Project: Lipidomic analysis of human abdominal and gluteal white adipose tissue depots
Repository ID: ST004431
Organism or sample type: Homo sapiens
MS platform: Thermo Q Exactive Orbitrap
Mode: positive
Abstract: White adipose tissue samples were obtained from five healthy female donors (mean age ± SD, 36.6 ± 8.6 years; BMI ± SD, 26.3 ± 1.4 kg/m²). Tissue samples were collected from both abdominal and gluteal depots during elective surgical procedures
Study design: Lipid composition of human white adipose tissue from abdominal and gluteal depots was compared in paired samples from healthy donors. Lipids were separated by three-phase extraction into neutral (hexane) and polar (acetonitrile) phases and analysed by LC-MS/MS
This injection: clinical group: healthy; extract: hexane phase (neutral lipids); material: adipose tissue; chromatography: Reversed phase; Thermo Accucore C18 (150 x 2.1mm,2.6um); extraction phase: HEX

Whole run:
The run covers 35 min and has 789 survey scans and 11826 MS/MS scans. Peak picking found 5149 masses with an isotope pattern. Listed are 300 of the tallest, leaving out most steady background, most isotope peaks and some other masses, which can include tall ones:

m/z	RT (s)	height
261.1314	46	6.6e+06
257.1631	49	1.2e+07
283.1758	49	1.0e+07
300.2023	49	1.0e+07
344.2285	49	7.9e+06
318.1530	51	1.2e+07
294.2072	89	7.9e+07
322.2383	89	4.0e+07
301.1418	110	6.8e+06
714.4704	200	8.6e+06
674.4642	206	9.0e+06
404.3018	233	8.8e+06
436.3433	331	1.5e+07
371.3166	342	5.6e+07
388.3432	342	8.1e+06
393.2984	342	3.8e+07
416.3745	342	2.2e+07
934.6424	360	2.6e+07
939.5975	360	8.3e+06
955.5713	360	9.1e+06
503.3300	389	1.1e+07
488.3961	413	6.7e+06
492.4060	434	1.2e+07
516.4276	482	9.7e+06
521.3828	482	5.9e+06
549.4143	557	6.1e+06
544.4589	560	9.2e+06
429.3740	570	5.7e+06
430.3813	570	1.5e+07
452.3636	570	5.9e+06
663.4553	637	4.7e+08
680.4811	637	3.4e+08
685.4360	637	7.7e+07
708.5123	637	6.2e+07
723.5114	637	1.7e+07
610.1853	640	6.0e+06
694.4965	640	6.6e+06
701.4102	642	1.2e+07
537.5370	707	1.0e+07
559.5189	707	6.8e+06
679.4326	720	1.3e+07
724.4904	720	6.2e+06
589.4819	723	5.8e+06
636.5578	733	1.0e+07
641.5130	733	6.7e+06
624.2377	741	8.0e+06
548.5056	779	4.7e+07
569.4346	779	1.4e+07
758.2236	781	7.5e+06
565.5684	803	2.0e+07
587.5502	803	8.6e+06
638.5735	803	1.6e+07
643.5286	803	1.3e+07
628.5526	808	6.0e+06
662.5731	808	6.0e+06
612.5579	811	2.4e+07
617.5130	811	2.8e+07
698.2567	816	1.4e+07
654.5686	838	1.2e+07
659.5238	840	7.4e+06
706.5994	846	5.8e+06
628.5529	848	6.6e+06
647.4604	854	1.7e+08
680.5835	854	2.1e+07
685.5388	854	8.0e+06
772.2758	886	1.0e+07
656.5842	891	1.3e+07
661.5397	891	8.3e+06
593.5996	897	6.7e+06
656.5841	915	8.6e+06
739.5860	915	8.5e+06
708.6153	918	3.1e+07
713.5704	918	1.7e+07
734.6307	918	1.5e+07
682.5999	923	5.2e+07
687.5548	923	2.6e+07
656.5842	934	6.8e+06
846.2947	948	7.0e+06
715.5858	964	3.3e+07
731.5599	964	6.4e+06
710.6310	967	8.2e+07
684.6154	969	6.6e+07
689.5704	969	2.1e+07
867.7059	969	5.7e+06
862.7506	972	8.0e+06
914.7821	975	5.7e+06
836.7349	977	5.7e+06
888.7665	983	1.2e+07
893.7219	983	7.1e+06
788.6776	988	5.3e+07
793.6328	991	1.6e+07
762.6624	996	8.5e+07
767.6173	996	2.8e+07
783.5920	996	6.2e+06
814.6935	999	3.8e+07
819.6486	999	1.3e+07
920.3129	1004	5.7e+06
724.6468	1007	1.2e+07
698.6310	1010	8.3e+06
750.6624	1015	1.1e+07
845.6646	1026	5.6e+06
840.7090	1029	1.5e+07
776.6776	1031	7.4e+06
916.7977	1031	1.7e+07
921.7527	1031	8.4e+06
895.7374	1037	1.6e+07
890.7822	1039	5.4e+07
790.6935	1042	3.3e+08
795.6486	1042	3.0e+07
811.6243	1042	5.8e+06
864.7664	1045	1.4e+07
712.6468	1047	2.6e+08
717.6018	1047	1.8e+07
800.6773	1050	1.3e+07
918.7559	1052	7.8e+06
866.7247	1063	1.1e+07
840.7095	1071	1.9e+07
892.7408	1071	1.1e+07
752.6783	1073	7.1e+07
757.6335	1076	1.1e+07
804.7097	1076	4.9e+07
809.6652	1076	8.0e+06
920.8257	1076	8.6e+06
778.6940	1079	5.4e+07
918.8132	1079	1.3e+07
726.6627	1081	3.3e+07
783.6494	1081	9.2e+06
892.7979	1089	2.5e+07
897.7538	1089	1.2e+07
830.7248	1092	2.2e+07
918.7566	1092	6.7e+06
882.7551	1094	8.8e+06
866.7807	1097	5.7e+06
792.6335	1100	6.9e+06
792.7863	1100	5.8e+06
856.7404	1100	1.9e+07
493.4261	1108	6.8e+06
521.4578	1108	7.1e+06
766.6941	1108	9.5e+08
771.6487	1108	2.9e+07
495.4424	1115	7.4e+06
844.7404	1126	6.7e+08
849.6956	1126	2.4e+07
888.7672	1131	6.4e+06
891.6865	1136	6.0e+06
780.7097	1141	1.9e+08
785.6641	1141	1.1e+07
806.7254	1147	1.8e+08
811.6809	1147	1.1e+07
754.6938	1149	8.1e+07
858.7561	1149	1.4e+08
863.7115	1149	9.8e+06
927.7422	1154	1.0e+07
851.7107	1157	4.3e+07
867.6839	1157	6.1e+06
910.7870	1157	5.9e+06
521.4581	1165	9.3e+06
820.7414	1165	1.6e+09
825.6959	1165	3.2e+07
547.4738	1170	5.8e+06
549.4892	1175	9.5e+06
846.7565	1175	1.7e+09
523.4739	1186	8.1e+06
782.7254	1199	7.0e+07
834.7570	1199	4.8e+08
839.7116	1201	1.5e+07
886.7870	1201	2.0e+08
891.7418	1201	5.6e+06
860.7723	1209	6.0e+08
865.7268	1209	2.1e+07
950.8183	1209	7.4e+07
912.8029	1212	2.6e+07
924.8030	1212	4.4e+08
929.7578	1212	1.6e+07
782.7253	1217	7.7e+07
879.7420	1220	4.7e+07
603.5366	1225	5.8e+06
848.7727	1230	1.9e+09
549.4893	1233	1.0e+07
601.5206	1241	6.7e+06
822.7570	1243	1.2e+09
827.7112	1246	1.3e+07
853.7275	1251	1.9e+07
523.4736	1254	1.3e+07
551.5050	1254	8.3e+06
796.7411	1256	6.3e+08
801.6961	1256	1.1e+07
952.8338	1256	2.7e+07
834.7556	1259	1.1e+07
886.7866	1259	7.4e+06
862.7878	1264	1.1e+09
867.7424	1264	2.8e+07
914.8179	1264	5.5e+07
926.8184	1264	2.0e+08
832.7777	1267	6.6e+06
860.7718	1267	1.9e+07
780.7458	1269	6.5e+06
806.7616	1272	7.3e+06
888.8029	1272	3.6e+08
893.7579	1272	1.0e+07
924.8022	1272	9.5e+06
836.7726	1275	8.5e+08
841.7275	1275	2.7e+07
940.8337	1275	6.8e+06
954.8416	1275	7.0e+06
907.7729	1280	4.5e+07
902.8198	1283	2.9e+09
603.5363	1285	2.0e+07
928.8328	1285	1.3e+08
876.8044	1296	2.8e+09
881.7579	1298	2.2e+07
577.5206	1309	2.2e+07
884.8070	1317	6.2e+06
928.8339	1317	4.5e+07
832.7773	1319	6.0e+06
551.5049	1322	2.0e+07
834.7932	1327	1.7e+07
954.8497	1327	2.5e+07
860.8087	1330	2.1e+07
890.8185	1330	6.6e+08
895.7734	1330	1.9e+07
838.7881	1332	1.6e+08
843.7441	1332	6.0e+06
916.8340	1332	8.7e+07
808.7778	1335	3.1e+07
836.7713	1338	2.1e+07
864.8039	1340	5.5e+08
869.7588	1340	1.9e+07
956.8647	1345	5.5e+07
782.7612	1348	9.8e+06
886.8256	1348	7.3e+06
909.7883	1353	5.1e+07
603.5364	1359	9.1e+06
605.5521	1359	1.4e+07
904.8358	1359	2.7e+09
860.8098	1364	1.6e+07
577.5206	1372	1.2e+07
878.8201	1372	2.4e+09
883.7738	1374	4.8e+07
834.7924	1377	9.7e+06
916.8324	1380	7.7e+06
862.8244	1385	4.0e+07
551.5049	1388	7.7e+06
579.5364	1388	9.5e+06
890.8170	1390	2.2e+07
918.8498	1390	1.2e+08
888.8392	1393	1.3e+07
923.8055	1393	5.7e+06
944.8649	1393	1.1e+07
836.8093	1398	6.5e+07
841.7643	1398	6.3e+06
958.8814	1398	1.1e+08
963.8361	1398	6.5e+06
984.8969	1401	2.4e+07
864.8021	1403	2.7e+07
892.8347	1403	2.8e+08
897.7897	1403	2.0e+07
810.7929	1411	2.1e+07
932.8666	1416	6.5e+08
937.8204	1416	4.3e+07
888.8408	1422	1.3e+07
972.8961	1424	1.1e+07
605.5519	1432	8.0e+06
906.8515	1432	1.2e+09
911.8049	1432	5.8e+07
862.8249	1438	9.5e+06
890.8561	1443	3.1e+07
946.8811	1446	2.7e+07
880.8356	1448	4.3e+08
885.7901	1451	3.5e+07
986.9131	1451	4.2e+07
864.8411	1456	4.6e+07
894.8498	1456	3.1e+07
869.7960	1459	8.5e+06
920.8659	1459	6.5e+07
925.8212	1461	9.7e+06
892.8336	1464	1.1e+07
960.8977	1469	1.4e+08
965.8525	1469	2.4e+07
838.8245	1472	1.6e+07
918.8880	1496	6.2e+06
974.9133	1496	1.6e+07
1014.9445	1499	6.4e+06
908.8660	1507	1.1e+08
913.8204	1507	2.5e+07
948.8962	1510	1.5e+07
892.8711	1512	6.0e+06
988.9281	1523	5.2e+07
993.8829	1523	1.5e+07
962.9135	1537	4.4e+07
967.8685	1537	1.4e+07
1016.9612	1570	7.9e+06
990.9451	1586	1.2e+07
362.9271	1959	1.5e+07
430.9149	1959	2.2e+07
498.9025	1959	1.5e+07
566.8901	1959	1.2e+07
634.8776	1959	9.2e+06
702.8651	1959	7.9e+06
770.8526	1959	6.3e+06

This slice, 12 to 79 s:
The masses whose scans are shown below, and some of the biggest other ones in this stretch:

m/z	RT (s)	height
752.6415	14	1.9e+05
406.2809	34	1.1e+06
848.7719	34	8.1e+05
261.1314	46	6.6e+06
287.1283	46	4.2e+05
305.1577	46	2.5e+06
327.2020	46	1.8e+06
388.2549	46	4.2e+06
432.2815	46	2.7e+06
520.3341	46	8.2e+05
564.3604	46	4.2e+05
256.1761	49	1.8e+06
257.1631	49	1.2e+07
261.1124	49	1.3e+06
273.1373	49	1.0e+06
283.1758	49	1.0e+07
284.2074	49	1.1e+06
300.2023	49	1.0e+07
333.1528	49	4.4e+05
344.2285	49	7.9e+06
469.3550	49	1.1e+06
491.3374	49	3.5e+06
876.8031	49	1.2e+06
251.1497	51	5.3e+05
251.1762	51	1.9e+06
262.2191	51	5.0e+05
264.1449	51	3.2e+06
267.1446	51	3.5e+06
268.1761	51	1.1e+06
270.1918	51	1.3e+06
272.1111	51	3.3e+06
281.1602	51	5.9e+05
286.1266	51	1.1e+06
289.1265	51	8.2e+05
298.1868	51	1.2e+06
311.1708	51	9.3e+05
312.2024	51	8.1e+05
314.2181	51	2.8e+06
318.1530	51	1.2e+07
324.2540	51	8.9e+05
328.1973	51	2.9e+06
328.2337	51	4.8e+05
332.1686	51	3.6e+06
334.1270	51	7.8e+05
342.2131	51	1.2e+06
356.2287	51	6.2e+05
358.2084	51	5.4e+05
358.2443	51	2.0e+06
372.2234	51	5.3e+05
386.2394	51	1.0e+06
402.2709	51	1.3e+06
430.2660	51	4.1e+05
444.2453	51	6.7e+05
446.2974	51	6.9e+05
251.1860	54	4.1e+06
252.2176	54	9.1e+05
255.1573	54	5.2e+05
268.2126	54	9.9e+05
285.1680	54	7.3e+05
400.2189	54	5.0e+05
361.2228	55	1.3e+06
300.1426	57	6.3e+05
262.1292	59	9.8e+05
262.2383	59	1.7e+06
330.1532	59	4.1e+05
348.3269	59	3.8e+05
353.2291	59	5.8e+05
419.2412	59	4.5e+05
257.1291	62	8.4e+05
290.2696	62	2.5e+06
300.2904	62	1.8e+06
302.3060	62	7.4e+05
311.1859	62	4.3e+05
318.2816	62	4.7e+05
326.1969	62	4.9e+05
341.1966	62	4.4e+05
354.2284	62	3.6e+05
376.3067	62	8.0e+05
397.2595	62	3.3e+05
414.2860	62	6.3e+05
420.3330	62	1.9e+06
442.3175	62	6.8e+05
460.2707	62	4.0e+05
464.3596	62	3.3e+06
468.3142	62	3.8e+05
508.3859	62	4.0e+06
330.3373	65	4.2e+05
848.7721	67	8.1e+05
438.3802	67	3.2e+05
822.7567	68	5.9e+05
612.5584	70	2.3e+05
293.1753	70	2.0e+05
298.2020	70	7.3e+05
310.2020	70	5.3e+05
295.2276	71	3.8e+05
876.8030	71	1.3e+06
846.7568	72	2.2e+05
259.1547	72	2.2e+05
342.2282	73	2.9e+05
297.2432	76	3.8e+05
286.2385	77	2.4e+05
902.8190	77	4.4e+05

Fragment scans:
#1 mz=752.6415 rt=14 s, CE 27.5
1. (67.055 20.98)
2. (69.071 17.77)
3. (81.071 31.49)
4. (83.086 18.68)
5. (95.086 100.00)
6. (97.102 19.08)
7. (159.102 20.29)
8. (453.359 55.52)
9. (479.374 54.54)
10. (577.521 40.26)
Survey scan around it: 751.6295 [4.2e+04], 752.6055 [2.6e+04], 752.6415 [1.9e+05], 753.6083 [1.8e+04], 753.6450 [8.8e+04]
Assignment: Composition C45H86NO7+; not identified further. (p = 0.98). Likely class: Glycerolipids.
Peak assignments: 67.055 C5H7+ | 69.071 C5H9+ | 81.071 C6H9+ | 83.086 C6H11+ | 95.086 C7H11+ | 97.102 C7H13+ | 159.102 C8H15O3+ | 453.359 C27H49O5+ | 479.374 C29H51O5+ | 577.521 C37H69O4+

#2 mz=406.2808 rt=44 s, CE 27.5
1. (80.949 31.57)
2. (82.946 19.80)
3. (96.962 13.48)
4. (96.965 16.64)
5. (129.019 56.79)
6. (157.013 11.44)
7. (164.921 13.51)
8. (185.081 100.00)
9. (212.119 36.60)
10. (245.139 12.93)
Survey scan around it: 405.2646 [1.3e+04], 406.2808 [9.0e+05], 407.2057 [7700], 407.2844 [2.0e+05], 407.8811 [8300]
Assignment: Ion C20H40NO7+, likely [M+NH4]+ of C20H36O7; structure open. (p = 0.93). Likely class: Carboxylic acids and derivatives.
Peak assignments: 129.019 C5H5O4+ | 157.013 C6H5O5+ | 185.081 C9H13O4+ | 245.139 C12H21O5+
Structure candidates for C20H36O7 [M+NH4]+, most likely first: CCCCCCOC(=O)C(O)(CC(=O)OCCCC)CC(=O)OCCCC, p=0.20 | CCCCCCOC(=O)CC(O)(CC(=O)OCCCC)C(=O)OCCCC (in silico), p=0.12 | other, p=0.68

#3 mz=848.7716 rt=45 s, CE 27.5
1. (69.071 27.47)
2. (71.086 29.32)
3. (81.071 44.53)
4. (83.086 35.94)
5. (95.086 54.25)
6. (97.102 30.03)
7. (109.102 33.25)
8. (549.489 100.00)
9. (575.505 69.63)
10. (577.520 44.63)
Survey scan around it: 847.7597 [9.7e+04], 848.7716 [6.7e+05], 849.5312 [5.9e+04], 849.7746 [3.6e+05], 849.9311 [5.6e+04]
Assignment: Level 3: TG 50:2 | C53H98O6 | [M+NH4]+.
Peak assignments: 69.071 C5H9+ | 71.086 C5H11+ | 81.071 C6H9+ | 83.086 C6H11+ | 95.086 C7H11+ | 97.102 C7H13+ | 109.102 C8H13+ | 549.489 C35H65O4+

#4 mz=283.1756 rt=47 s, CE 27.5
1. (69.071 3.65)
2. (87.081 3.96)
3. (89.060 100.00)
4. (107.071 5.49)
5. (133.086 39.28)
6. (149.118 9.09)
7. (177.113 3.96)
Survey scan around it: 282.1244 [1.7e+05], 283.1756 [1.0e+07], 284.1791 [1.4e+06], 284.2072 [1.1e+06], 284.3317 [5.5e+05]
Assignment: Composition C12H27O7+; not identified further. (p = 1.00). Likely class: Organooxygen compounds. Possibly formed in the source.
Peak assignments: 89.060 C4H9O2+ | 107.071 C4H11O3+ | 133.086 C6H13O3+

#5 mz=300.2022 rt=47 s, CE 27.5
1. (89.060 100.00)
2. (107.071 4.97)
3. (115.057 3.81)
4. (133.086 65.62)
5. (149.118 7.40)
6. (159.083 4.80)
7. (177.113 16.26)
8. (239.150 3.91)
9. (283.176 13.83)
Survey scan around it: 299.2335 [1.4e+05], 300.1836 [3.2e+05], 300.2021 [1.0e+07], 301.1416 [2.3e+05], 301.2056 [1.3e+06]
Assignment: Hexaethylene glycol, OCCOCCOCCOCCOCCOCCO; C12H26O7, [M+NH4]+. No standard was run. (p = 0.93). Likely class: Organooxygen compounds.
Peak assignments: 89.060 C4H9O2+ (*CCOCCO) | 107.071 C4H11O3+ (*OCCOCCO) | 133.086 C6H13O3+ (*CCOCCOCCO) | 283.176 C12H27O7+ loss of NH3
Structure candidates for C12H26O7 [M+NH4]+, most likely first: Hexaethylene glycol, OCCOCCOCCOCCOCCOCCO, p=0.93 | other, p=0.07

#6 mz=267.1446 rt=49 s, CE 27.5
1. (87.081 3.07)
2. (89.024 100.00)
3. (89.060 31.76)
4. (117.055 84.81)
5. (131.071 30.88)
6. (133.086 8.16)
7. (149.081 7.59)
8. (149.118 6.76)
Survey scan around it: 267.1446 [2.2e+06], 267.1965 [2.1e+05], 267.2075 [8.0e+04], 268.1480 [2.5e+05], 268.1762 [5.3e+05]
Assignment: Ion C11H23O7+, likely [M+H]+ of C11H22O7; structure open. (p = 0.99).
Peak assignments: 89.024 C3H5O3+ | 89.060 C4H9O2+ | 117.055 C5H9O3+ | 131.071 C6H11O3+ | 133.086 C6H13O3+ | 149.081 C6H13O4+
Structure candidates for C11H22O7 [M+H]+, most likely first: CCOC(=O)OCCOCCOCCOCCO (in silico), p=0.17 | CC(O)C(=O)OCCOCCOCCOCCO (in silico), p=0.03 | other, p=0.80

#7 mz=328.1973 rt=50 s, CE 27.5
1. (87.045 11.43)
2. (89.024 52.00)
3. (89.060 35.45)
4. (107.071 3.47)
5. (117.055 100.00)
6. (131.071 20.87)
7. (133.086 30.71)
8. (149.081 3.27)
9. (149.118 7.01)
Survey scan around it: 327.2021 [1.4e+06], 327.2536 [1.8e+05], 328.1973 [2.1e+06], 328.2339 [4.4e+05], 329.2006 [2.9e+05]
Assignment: Ion C13H30NO8+, likely [M+NH4]+ of C13H26O8; structure open. (p = 0.98). Likely class: Carboxylic acids and derivatives.
Peak assignments: 87.045 C4H7O2+ | 89.024 C3H5O3+ | 89.060 C4H9O2+ | 117.055 C5H9O3+ | 131.071 C6H11O3+ | 133.086 C6H13O3+
Structure candidates for C13H26O8 [M+NH4]+, most likely first: O=COCCOCCOCCOCCOCCOCCO, p=0.33 | CCOC(=O)OCCOCCOCCOCCOCCO (in silico), p=0.06 | COC(=O)COCCOCCOCCOCCOCCO, p=0.04 | other, p=0.57

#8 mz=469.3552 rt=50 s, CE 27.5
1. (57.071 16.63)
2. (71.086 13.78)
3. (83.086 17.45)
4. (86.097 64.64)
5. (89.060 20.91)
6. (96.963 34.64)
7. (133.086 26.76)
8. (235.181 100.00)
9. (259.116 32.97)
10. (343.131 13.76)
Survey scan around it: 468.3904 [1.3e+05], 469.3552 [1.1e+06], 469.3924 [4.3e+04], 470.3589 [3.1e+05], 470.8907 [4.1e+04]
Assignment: Composition C28H45N4O2+; not identified further. (p = 0.93). Likely class: Benzene and substituted derivatives.
Peak assignments: 57.071 C4H9+ | 71.086 C5H11+ | 83.086 C6H11+ | 86.097 C5H12N+ | 235.181 C14H23N2O+

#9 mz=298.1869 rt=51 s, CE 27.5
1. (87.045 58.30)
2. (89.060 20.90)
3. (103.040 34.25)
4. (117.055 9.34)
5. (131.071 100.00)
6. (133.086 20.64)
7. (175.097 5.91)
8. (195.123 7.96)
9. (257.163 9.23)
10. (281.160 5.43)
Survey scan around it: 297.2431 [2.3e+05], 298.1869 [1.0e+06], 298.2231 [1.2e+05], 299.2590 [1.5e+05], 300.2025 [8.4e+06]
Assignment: Ion C12H28NO7+, likely [M+NH4]+ of C12H24O7; structure open. (p = 0.99).
Peak assignments: 87.045 C4H7O2+ | 89.060 C4H9O2+ | 103.040 C4H7O3+ | 117.055 C5H9O3+ | 131.071 C6H11O3+ | 133.086 C6H13O3+ | 195.123 C8H19O5+
Structure candidates for C12H24O7 [M+NH4]+, most likely first: CCOC(=O)COCCOCCOCCOCCO, p=0.30 | other, p=0.70

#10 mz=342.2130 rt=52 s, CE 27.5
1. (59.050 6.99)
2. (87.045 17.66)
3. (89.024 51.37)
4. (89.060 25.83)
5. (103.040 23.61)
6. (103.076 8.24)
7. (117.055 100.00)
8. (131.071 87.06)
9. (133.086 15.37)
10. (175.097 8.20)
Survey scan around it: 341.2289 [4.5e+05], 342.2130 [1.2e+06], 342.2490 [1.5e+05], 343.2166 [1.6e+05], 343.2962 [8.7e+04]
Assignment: Ion C14H32NO8+, likely [M+NH4]+ of C14H28O8; structure open. (p = 0.98).
Peak assignments: 59.050 C3H7O+ | 87.045 C4H7O2+ | 89.024 C3H5O3+ | 89.060 C4H9O2+ | 103.040 C4H7O3+ | 103.076 C5H11O2+ | 117.055 C5H9O3+ | 131.071 C6H11O3+ | 133.086 C6H13O3+ | 175.097 C8H15O4+
Structure candidates for C14H28O8 [M+NH4]+, most likely first: CCOC(=O)COCCOCCOCCOCCOCCO, p=0.15 | COC(=O)CCOCCOCCOCCOCCOCCO, p=0.07 | other, p=0.78

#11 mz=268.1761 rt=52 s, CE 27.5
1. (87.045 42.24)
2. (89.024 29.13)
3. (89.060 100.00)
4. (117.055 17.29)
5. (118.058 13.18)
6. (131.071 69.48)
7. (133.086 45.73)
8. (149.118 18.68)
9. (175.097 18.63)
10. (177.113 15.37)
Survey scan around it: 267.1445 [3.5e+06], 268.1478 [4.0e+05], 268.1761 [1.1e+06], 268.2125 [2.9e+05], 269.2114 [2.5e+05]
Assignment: Composition C11H26NO6+; not identified further. (p = 0.97).
Peak assignments: 87.045 C4H7O2+ | 89.024 C3H5O3+ | 89.060 C4H9O2+ | 117.055 C5H9O3+ | 131.071 C6H11O3+ | 133.086 C6H13O3+ | 175.097 C8H15O4+ | 177.113 C8H17O4+ loss of C3H9NO2

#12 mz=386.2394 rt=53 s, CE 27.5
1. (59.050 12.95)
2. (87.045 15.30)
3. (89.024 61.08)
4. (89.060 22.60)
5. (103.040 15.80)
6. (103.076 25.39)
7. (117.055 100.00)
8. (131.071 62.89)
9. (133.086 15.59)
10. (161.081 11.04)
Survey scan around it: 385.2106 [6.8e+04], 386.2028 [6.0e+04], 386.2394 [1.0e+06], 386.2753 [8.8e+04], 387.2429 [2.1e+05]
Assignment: Ion C16H36NO9+, likely [M+NH4]+ of C16H32O9; structure open. (p = 0.99).
Peak assignments: 59.050 C3H7O+ | 87.045 C4H7O2+ | 89.024 C3H5O3+ | 89.060 C4H9O2+ | 103.040 C4H7O3+ | 103.076 C5H11O2+ | 117.055 C5H9O3+ | 131.071 C6H11O3+ | 133.086 C6H13O3+ | 161.081 C7H13O4+
Structure candidates for C16H32O9 [M+NH4]+, most likely first: CCOC(=O)COCCOCCOCCOCCOCCOCCO, p=0.07 | COCCOCCOCCOCCOCCOCCOCCC(=O)O, p=0.05 | CCOC(=O)OCCOCCOCCOCCOCCOCCOC, p=0.03 | other, p=0.85

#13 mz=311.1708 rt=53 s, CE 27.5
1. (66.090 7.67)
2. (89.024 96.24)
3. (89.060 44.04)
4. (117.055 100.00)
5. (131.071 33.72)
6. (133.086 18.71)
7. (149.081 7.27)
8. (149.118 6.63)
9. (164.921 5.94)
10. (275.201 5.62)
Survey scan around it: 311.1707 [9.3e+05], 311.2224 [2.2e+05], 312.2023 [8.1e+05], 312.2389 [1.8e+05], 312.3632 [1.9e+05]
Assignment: Elutes with scan 7, and together they fit one molecule, C13H26O8, as [M+NH4]+ there and [M+H]+ here. So this ion is probably C13H27O8+.
Peak assignments: 89.024 C3H5O3+ | 89.060 C4H9O2+ | 117.055 C5H9O3+ | 131.071 C6H11O3+ | 133.086 C6H13O3+ | 149.081 C6H13O4+
Structure candidates for C13H26O8 [M+H]+, most likely first: CCOC(=O)OCCOCCOCCOCCOCCO (in silico), p=0.18 | other, p=0.82

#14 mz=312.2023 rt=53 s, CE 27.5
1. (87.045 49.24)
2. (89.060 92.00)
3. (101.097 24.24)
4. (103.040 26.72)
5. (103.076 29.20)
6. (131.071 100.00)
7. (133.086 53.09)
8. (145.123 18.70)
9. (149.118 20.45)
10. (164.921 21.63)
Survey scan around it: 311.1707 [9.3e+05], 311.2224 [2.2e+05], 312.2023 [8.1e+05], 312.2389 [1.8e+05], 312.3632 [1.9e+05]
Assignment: Ion C13H30NO7+, likely [M+NH4]+ of C13H26O7; structure open. (p = 0.91).
Peak assignments: 87.045 C4H7O2+ | 89.060 C4H9O2+ | 101.097 C6H13O+ | 103.040 C4H7O3+ | 103.076 C5H11O2+ | 131.071 C6H11O3+ | 133.086 C6H13O3+ | 145.123 C8H17O2+

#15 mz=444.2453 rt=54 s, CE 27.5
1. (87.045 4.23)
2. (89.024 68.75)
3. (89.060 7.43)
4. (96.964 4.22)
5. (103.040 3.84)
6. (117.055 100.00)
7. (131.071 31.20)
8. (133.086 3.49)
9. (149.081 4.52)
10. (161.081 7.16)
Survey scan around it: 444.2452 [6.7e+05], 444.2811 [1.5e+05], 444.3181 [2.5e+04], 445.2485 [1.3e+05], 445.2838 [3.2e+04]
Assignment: Ion C18H38NO11+, likely [M+NH4]+ of C18H34O11; structure open. (p = 0.96). Likely class: Carboxylic acids and derivatives.
Peak assignments: 87.045 C4H7O2+ | 89.024 C3H5O3+ | 89.060 C4H9O2+ | 117.055 C5H9O3+ | 131.071 C6H11O3+ | 149.081 C6H13O4+ | 161.081 C7H13O4+

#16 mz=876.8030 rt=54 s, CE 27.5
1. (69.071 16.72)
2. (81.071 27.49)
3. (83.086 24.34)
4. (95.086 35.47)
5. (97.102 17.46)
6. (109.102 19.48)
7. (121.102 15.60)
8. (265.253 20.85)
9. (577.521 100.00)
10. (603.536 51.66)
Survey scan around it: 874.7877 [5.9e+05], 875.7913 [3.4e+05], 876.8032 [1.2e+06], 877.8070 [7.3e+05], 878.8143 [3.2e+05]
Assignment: [M+NH4]+ of TG 52:2, C55H102O6 (rule-based lipid annotation).
Peak assignments: 69.071 C5H9+ | 81.071 C6H9+ | 83.086 C6H11+ | 95.086 C7H11+ | 97.102 C7H13+ | 109.102 C8H13+ | 265.253 C18H33O+ | 577.521 C37H69O4+

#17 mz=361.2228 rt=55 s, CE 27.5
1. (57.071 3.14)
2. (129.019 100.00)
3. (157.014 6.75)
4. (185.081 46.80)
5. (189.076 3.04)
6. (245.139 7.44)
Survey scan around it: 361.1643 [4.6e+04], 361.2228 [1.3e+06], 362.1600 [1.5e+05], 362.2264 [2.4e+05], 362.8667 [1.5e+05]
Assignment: C18H32O7, seen as [M+H]+. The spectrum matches Tributyl citrate, CCCCOC(=O)CC(O)(CC(=O)OCCCC)C(=O)OCCCC (MSI level 2). Compound class: Organic acids and derivatives / Carboxylic acids and derivatives.
Peak assignments: 57.071 C4H9+ (*CCCC) | 129.019 C5H5O4+ | 157.014 C6H5O5+ | 185.081 C9H13O4+

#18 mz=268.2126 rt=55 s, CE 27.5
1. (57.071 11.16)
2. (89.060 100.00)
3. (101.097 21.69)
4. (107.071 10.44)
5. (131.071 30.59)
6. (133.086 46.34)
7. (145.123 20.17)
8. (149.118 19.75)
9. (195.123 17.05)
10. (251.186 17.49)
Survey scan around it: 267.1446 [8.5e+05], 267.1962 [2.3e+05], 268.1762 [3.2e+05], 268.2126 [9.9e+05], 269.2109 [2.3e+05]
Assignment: Likely Tetraethyleneglycol monobutyl ether, CCCCOCCOCCOCCOCCO (C12H26O5, [M+NH4]+). (p = 0.87). Likely class: Organooxygen compounds.
Peak assignments: 57.071 C4H9+ (*CCCC) | 89.060 C4H9O2+ (*CCOCCO) | 101.097 C6H13O+ (*CCOCCCC) | 107.071 C4H11O3+ (*OCCOCCO) | 131.071 C6H11O3+ | 133.086 C6H13O3+ (*CCOCCOCCO) | 145.123 C8H17O2+ (*CCOCCOCCCC) | 195.123 C8H19O5+ (*OCCOCCOCCOCCO) | 251.186 C12H27O5+ loss of NH3
Structure candidates for C12H26O5 [M+NH4]+, most likely first: Tetraethyleneglycol monobutyl ether, CCCCOCCOCCOCCOCCO, p=0.87 | other, p=0.13

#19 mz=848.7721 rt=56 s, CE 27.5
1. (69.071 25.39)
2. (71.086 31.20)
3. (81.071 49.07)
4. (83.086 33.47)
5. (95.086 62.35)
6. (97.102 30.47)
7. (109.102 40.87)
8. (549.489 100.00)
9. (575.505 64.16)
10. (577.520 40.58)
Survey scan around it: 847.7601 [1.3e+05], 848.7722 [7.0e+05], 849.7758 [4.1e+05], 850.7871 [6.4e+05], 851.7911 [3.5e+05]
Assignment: Lipid: TG 50:2 (C53H98O6, [M+NH4]+).
Peak assignments: 69.071 C5H9+ | 71.086 C5H11+ | 81.071 C6H9+ | 83.086 C6H11+ | 95.086 C7H11+ | 97.102 C7H13+ | 109.102 C8H13+ | 549.489 C35H65O4+ | 575.505 C37H67O4+

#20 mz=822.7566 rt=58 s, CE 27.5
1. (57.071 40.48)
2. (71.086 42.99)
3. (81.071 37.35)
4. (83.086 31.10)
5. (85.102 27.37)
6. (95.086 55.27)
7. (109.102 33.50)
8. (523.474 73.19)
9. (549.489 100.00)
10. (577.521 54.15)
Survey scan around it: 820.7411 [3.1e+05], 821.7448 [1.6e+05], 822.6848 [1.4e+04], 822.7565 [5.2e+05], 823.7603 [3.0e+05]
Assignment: [M+NH4]+ of TG 48:1, C51H96O6 (rule-based lipid annotation).
Peak assignments: 57.071 C4H9+ | 71.086 C5H11+ | 81.071 C6H9+ | 83.086 C6H11+ | 85.102 C6H13+ | 95.086 C7H11+ | 109.102 C8H13+ | 523.474 C33H63O4+ | 549.489 C35H65O4+ | 577.521 C37H69O4+

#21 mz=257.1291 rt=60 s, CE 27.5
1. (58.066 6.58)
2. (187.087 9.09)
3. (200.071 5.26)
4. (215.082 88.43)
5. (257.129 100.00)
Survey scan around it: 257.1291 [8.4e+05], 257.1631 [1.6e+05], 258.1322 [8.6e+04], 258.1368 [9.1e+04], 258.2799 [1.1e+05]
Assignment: Composition C15H17N2O2+; not identified further. (p = 0.98).
Peak assignments: 58.066 C3H8N+ | 187.087 C11H11N2O+ loss of C4H6O | 200.071 C12H10NO2+ loss of C3H7N | 215.082 C12H11N2O2+ loss of C3H6 | 257.129 C15H17N2O2+ precursor

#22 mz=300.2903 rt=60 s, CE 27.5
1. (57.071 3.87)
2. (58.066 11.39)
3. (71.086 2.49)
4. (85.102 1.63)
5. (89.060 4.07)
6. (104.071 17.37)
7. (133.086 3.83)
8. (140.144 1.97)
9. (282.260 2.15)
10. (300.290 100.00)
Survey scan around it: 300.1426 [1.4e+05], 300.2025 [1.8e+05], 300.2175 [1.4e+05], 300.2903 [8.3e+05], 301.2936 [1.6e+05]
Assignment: Composition C18H38NO2+; not identified further. (p = 1.00).
Peak assignments: 57.071 C4H9+ | 58.066 C3H8N+ | 71.086 C5H11+ | 85.102 C6H13+ | 104.071 C4H10NO2+ | 140.144 C9H18N+ | 300.290 C18H38NO2+ precursor
Structure candidates, most likely first: laurcetium, CCCCCCCCCCCC[N+](C)(C)CC(=O)OCC as [M]+, p=0.06 | carboxymethyl-dimethyl-tetradecylazanium, CCCCCCCCCCCCCC[N+](C)(C)CC(=O)O as [M+H]+, p=0.04 | other, p=0.90

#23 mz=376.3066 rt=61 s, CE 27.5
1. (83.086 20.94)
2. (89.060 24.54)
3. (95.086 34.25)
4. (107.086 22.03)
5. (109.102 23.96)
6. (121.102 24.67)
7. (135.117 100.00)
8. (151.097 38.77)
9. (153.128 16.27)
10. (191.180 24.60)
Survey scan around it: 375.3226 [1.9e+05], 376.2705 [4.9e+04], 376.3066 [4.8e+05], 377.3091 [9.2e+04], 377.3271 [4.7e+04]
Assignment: Ion C20H42NO5+, likely [M+NH4]+ of C20H38O5; structure open. (p = 0.88).
Peak assignments: 83.086 C6H11+ | 95.086 C7H11+ | 107.086 C8H11+ | 109.102 C8H13+ | 151.097 C6H15O4+ | 153.128 C10H17O+ | 191.180 C14H23+

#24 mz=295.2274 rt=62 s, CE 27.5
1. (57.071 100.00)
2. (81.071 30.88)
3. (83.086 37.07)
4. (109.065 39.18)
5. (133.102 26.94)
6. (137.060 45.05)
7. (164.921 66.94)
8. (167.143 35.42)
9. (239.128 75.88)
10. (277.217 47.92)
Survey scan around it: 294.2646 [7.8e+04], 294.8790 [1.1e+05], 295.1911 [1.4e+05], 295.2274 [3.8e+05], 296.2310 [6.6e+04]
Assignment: Composition C18H31O3+; not identified further. (p = 0.99).
Peak assignments: 57.071 C4H9+ | 81.071 C6H9+ | 83.086 C6H11+ | 109.065 C7H9O+ | 133.102 C10H13+ | 137.060 C8H9O2+ | 167.143 C11H19O+ | 277.217 C18H29O2+ loss of H2O

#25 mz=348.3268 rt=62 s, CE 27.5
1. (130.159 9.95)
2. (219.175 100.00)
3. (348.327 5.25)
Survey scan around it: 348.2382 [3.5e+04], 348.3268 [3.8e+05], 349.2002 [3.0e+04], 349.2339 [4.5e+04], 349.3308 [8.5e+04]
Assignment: Composition C23H42NO+; not identified further. (p = 0.99). Likely class: Benzene and substituted derivatives.
Peak assignments: 130.159 C8H20N+ | 219.175 C15H23O+ | 348.327 C23H42NO+ precursor

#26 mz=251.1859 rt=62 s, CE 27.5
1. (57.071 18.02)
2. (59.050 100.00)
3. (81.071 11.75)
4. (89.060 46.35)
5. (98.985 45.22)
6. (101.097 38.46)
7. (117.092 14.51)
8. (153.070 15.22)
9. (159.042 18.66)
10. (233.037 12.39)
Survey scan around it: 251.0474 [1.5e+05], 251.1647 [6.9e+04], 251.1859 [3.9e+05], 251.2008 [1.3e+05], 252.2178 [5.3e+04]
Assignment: Appears at about the same time as scan 18, and together they fit one molecule, C12H26O5, as [M+NH4]+ there and [M+H]+ here. That would make the ion C12H27O5+.
Peak assignments: 57.071 C4H9+ | 59.050 C3H7O+ | 81.071 C6H9+ | 89.060 C4H9O2+ | 101.097 C6H13O+ | 117.092 C6H13O2+

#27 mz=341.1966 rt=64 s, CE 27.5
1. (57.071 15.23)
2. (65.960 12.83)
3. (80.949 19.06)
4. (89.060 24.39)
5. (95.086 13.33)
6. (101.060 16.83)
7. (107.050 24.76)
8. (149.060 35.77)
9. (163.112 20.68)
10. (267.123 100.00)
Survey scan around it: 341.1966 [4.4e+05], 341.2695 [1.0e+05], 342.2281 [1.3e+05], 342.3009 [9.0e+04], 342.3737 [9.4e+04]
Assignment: Best ion formula, uncertain: C18H29O6+. (p = 0.82).
Peak assignments: 57.071 C4H9+ | 89.060 C4H9O2+ | 95.086 C7H11+ | 101.060 C5H9O2+ | 107.050 C7H7O+ | 149.060 C9H9O2+ | 163.112 C11H15O+ | 267.123 C14H19O5+ loss of C4H10O

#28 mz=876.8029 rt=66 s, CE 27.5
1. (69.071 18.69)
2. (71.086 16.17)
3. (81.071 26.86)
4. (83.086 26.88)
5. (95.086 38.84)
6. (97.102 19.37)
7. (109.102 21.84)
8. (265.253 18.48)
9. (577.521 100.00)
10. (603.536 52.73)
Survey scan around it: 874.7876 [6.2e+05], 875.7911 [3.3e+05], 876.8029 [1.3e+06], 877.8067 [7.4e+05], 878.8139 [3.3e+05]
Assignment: Lipid: TG 52:2 (C55H102O6, [M+NH4]+).
Peak assignments: 69.071 C5H9+ | 71.086 C5H11+ | 81.071 C6H9+ | 83.086 C6H11+ | 95.086 C7H11+ | 97.102 C7H13+ | 109.102 C8H13+ | 265.253 C18H33O+ | 577.521 C37H69O4+ | 603.536 C39H71O4+

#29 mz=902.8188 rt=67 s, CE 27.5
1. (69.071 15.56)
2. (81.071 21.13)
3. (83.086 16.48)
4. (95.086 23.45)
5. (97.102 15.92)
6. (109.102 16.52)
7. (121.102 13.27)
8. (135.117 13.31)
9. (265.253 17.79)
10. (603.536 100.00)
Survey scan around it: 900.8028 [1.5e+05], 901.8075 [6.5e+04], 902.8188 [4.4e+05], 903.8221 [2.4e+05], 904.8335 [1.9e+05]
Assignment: [M+NH4]+ of TG 54:3, C57H104O6 (rule-based lipid annotation).
Peak assignments: 69.071 C5H9+ | 81.071 C6H9+ | 83.086 C6H11+ | 95.086 C7H11+ | 97.102 C7H13+ | 109.102 C8H13+ | 265.253 C18H33O+ | 603.536 C39H71O4+

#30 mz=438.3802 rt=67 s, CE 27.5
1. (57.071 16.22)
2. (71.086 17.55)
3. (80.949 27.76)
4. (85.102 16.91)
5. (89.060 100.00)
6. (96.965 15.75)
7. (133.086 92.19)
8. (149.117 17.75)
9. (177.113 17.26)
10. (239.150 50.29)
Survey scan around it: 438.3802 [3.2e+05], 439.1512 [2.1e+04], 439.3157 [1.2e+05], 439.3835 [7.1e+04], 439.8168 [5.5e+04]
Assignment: Ion C23H52NO6+, likely [M+NH4]+ of C23H48O6; structure open. (p = 0.94). Likely class: Organooxygen compounds.
Peak assignments: 57.071 C4H9+ | 71.086 C5H11+ | 85.102 C6H13+ | 239.150 C10H23O6+

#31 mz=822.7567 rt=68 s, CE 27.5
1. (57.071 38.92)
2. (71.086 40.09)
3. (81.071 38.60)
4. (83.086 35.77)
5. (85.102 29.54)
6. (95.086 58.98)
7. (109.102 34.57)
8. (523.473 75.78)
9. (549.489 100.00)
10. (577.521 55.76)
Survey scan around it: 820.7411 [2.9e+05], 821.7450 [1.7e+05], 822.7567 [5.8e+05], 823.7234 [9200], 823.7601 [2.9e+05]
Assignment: triacylglycerol; TG 48:1; C51H96O6; [M+NH4]+.
Peak assignments: 57.071 C4H9+ | 71.086 C5H11+ | 81.071 C6H9+ | 83.086 C6H11+ | 85.102 C6H13+ | 95.086 C7H11+ | 109.102 C8H13+ | 523.473 C33H63O4+ | 549.489 C35H65O4+ | 577.521 C37H69O4+

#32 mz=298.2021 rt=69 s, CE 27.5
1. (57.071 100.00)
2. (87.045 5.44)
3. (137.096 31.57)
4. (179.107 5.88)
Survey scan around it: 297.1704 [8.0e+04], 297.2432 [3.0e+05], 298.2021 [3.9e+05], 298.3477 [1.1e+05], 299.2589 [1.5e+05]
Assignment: Ion C16H28NO4+, likely [M+NH4]+ of C16H24O4; structure open. (p = 0.95).
Peak assignments: 57.071 C4H9+ | 87.045 C4H7O2+ | 137.096 C9H13O+ | 179.107 C11H15O2+

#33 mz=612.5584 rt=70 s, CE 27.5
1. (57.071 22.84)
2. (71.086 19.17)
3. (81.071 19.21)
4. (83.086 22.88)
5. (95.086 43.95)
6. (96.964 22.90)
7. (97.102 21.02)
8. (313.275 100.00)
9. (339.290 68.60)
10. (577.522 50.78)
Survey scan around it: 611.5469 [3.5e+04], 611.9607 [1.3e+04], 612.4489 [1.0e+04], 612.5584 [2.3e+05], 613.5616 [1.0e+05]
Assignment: Level 3: DG 16:0_18:1 | C37H70O5 | [M+NH4]+.
Peak assignments: 57.071 C4H9+ | 71.086 C5H11+ | 81.071 C6H9+ | 83.086 C6H11+ | 95.086 C7H11+ | 97.102 C7H13+ | 313.275 C19H37O3+ | 339.290 C21H39O3+ | 577.522 C37H69O4+ loss of H2O + NH3

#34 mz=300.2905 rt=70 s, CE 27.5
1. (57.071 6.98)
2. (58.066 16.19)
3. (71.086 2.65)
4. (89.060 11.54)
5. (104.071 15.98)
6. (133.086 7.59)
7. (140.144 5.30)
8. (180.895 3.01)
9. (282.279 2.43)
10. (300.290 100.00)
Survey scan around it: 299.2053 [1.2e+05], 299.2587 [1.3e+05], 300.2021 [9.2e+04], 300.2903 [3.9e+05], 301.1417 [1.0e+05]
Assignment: Composition C18H38NO2+; not identified further. (p = 0.99).
Peak assignments: 57.071 C4H9+ | 58.066 C3H8N+ | 71.086 C5H11+ | 104.071 C4H10NO2+ | 140.144 C9H18N+ | 300.290 C18H38NO2+ precursor

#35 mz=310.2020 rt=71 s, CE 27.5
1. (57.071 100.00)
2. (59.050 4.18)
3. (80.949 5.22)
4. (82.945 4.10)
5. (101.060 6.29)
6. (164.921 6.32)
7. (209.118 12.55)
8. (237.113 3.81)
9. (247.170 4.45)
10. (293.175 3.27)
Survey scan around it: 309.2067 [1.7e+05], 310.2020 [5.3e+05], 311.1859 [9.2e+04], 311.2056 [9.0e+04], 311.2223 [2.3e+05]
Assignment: Ion C17H28NO4+, likely [M+NH4]+ of C17H24O4; structure open. (p = 0.92).
Peak assignments: 57.071 C4H9+ | 59.050 C3H7O+ | 101.060 C5H9O2+ | 209.118 C12H17O3+

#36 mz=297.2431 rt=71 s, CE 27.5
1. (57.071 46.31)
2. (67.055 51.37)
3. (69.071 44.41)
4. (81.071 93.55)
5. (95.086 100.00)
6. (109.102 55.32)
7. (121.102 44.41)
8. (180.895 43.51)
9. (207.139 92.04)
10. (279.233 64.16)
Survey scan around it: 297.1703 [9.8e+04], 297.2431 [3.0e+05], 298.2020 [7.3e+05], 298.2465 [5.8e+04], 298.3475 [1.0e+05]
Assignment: Composition C18H33O3+; not identified further. (p = 0.99).
Peak assignments: 57.071 C4H9+ | 67.055 C5H7+ | 69.071 C5H9+ | 81.071 C6H9+ | 95.086 C7H11+ | 109.102 C8H13+ | 279.233 C18H31O2+ loss of H2O

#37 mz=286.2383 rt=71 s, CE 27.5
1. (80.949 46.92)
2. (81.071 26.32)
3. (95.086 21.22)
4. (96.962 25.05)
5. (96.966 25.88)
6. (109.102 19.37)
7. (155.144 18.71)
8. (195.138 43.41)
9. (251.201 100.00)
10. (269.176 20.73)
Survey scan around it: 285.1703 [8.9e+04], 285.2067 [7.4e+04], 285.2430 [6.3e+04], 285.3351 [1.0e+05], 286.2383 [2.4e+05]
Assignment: Ion C16H32NO3+, likely [M+NH4]+ of C16H28O3; structure open. (p = 0.91).
Peak assignments: 81.071 C6H9+ | 95.086 C7H11+ | 109.102 C8H13+ | 155.144 C10H19O+ | 251.201 C16H27O2+ loss of H2O + NH3

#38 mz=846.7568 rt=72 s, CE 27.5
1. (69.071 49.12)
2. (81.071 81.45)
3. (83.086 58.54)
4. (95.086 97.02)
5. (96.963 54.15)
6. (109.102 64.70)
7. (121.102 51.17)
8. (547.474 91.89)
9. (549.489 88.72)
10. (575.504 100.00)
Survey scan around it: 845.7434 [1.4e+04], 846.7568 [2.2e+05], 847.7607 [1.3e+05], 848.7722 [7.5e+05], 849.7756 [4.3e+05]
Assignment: Lipid: TG 50:3 (C53H96O6, [M+NH4]+).
Peak assignments: 69.071 C5H9+ | 81.071 C6H9+ | 83.086 C6H11+ | 95.086 C7H11+ | 109.102 C8H13+ | 547.474 C35H63O4+

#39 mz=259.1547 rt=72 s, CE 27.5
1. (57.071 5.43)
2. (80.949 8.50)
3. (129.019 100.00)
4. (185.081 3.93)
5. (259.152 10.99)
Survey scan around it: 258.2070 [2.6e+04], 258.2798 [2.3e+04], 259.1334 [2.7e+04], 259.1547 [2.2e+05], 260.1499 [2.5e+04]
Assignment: Ion C13H23O5+, likely [M+H]+ of C13H22O5; structure open. (p = 0.96). Likely class: Keto acids and derivatives.
Peak assignments: 57.071 C4H9+ | 129.019 C5H5O4+ | 259.152 C13H23O5+ precursor
Structure candidates for C13H22O5 [M+H]+, most likely first: bis(2-methylpropyl) 3-oxopentanedioate, CC(C)COC(=O)CC(=O)CC(=O)OCC(C)C, p=0.09 | dibutyl 3-oxopentanedioate, CCCCOC(=O)CC(=O)CC(=O)OCCCC, p=0.08 | dibutyl 2-acetylpropanedioate, CCCCOC(=O)C(C(C)=O)C(=O)OCCCC, p=0.06 | bis(2-methylpropyl) 2-acetylpropanedioate, CC(=O)C(C(=O)OCC(C)C)C(=O)OCC(C)C, p=0.05 | other, p=0.72

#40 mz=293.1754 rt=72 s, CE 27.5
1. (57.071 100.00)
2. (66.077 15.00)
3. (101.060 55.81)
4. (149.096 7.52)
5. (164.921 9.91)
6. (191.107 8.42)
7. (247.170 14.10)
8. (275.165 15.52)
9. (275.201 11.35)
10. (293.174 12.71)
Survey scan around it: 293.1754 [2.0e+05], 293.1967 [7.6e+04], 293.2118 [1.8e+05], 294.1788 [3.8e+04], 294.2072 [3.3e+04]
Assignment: Composition C17H25O4+; not identified further. (p = 0.98).
Peak assignments: 57.071 C4H9+ | 101.060 C5H9O2+ | 149.096 C10H13O+ | 191.107 C12H15O2+ | 247.170 C16H23O2+ loss of CH2O2 | 275.165 C17H23O3+ loss of H2O | 293.174 C17H25O4+ precursor

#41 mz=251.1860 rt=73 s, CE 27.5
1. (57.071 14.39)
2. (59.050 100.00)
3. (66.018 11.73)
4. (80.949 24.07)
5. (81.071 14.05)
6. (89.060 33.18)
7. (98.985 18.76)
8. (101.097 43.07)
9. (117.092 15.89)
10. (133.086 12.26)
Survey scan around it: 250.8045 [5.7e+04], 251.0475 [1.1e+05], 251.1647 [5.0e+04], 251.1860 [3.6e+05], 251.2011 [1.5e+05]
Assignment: This mass peaks at the same time as that of scan 18, and together they fit one molecule, C12H26O5, as [M+NH4]+ there and [M+H]+ here. So this ion is probably C12H27O5+.
Peak assignments: 57.071 C4H9+ | 59.050 C3H7O+ | 81.071 C6H9+ | 89.060 C4H9O2+ | 101.097 C6H13O+ | 117.092 C6H13O2+ | 133.086 C6H13O3+

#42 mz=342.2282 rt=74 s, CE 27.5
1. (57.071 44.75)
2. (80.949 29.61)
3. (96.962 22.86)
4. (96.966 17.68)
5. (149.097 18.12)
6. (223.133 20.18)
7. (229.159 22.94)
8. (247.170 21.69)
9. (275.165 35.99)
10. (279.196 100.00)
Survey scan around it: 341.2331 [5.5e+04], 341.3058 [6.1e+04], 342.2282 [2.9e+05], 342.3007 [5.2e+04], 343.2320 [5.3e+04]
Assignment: Ion C18H32NO5+, likely [M+NH4]+ of C18H28O5; structure open. (p = 0.95).
Peak assignments: 57.071 C4H9+ | 149.097 C10H13O+ | 223.133 C13H19O3+ | 229.159 C16H21O+ | 247.170 C16H23O2+ | 279.196 C17H27O3+ loss of CH5NO2

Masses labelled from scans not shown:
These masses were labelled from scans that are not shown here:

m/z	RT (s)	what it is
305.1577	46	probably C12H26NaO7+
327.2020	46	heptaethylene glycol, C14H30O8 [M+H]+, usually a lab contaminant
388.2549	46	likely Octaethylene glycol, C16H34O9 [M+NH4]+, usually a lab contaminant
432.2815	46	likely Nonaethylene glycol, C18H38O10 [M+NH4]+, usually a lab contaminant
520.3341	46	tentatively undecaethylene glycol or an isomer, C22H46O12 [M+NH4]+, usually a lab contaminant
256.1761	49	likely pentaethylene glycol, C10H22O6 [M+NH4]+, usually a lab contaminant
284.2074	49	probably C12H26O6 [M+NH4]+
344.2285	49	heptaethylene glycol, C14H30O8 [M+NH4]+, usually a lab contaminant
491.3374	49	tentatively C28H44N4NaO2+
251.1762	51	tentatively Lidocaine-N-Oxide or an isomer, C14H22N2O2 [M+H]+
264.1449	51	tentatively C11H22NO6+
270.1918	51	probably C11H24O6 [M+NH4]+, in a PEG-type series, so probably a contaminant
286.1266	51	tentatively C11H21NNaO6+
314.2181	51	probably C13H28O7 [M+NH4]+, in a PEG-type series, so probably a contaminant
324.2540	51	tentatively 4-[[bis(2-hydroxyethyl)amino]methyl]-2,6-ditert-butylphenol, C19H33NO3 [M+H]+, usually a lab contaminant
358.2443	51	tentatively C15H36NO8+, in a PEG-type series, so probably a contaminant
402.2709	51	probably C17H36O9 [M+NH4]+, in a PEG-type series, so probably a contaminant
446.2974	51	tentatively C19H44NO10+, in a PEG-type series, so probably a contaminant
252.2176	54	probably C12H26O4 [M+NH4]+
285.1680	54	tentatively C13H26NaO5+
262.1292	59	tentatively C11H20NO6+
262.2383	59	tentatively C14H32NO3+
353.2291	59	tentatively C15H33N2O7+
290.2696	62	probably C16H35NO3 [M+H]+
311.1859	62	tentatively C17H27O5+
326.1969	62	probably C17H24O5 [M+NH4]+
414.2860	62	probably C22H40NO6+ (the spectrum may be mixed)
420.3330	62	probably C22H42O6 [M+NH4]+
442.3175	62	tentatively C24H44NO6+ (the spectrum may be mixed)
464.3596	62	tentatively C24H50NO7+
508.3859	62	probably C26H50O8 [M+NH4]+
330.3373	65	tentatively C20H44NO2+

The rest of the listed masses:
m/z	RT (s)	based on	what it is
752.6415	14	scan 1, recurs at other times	C45H86NO7+ (perhaps background, or a peak's tail)
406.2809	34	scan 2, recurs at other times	probably C20H36O7 [M+NH4]+ (perhaps background, or a peak's tail)
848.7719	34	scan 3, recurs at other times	TG 50:2, C53H98O6 [M+NH4]+ (perhaps background, or a peak's tail)
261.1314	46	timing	probably [M+Na]+ of the molecule that gives 256.1761 (likely pentaethylene glycol), usually a lab contaminant
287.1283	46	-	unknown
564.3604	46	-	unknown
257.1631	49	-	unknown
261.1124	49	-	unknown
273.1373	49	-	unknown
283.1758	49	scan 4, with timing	probably [M+H]+ of the molecule that gives 300.2023 (Hexaethylene glycol), usually a lab contaminant
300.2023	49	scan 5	Hexaethylene glycol, C12H26O7 [M+NH4]+, usually a lab contaminant
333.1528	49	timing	probably [M+Na]+ of the molecule that gives 328.1973 (C13H26O8)
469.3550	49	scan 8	C28H45N4O2+
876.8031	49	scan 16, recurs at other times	TG 52:2, C55H102O6 [M+NH4]+ (perhaps background, or a peak's tail)
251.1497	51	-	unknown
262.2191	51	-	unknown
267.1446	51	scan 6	probably C11H22O7 [M+H]+
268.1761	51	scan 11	C11H26NO6+
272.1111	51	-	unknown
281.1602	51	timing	probably [M+H]+ of the molecule that gives 298.1868 (C12H24O7)
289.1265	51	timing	probably [M+Na]+ of the molecule that gives 267.1446 (C11H22O7)
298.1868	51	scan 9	probably C12H24O7 [M+NH4]+
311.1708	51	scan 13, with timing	probably [M+H]+ of the molecule that gives 328.1973 (C13H26O8)
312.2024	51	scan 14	probably C13H26O7 [M+NH4]+
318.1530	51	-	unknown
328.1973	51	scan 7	probably C13H26O8 [M+NH4]+
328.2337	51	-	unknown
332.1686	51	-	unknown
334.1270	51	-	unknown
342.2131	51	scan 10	probably C14H28O8 [M+NH4]+
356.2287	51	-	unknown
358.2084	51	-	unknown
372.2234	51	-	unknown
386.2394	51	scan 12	probably C16H32O9 [M+NH4]+
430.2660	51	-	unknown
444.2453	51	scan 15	probably C18H34O11 [M+NH4]+
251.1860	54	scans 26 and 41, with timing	probably [M+H]+ of the molecule that gives 268.2126 (likely Tetraethyleneglycol monobutyl ether), usually a lab contaminant
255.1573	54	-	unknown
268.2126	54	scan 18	likely Tetraethyleneglycol monobutyl ether, C12H26O5 [M+NH4]+, usually a lab contaminant
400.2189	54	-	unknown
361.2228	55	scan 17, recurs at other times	putatively Tributyl citrate, C18H32O7 [M+H]+, usually a lab contaminant (perhaps background, or a peak's tail)
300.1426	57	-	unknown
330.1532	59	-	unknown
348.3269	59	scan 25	C23H42NO+
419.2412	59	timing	probably [M+Na]+ of the molecule that gives 414.2860 (C22H36O6)
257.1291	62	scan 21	C15H17N2O2+
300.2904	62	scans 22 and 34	C18H38NO2+
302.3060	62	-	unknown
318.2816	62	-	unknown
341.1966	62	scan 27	tentatively C18H29O6+
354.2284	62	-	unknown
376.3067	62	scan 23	probably C20H38O5 [M+NH4]+
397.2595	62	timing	probably [M+H]+ of the molecule that gives 414.2860 (C22H36O6)
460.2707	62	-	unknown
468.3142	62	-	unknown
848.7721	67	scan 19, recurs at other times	TG 50:2, C53H98O6 [M+NH4]+ (perhaps background, or a peak's tail)
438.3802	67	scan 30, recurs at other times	probably C23H48O6 [M+NH4]+ (perhaps background, or a peak's tail)
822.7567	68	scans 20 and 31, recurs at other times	TG 48:1, C51H96O6 [M+NH4]+ (perhaps background, or a peak's tail)
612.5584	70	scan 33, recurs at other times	DG 16:0_18:1, C37H70O5 [M+NH4]+ (perhaps background, or a peak's tail)
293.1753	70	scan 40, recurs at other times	C17H25O4+ (perhaps background, or a peak's tail)
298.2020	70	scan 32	probably C16H24O4 [M+NH4]+
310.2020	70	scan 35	probably C17H24O4 [M+NH4]+
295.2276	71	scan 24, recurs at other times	C18H31O3+ (perhaps background, or a peak's tail)
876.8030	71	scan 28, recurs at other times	TG 52:2, C55H102O6 [M+NH4]+ (perhaps background, or a peak's tail)
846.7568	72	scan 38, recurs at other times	TG 50:3, C53H96O6 [M+NH4]+ (perhaps background, or a peak's tail)
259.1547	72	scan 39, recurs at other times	probably C13H22O5 [M+H]+ (perhaps background, or a peak's tail)
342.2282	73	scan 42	probably C18H28O5 [M+NH4]+
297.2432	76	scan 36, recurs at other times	C18H33O3+ (perhaps background, or a peak's tail)
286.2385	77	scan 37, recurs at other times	probably C16H28O3 [M+NH4]+ (perhaps background, or a peak's tail)
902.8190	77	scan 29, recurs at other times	TG 54:3, C57H104O6 [M+NH4]+ (perhaps background, or a peak's tail)

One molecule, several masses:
- At 49 s, 2 masses probably come from one molecule, Hexaethylene glycol (C12H26O7), usually a lab contaminant: 300.2023 [M+NH4]+ and 283.1758 [M+H]+.
- At 49 s, 2 masses probably come from one molecule, likely pentaethylene glycol (C10H22O6), usually a lab contaminant: 256.1761 [M+NH4]+ and 261.1314 [M+Na]+.
- At 51 s, 2 masses probably come from one molecule, C11H22O7: 267.1446 [M+H]+ and 289.1265 [M+Na]+.
- At 51 s, 3 masses probably come from one molecule, C13H26O8: 328.1973 [M+NH4]+, 311.1708 [M+H]+ and 333.1528 [M+Na]+.
- At 51 s, 2 masses probably come from one molecule, C12H24O7: 298.1868 [M+NH4]+ and 281.1602 [M+H]+.
- At 54 s, 2 masses probably come from one molecule, likely Tetraethyleneglycol monobutyl ether (C12H26O5), usually a lab contaminant: 268.2126 [M+NH4]+ and 251.1860 [M+H]+.
- At 62 s, 3 masses probably come from one molecule, C22H36O6: 414.2860 [M+NH4]+, 397.2595 [M+H]+ and 419.2412 [M+Na]+.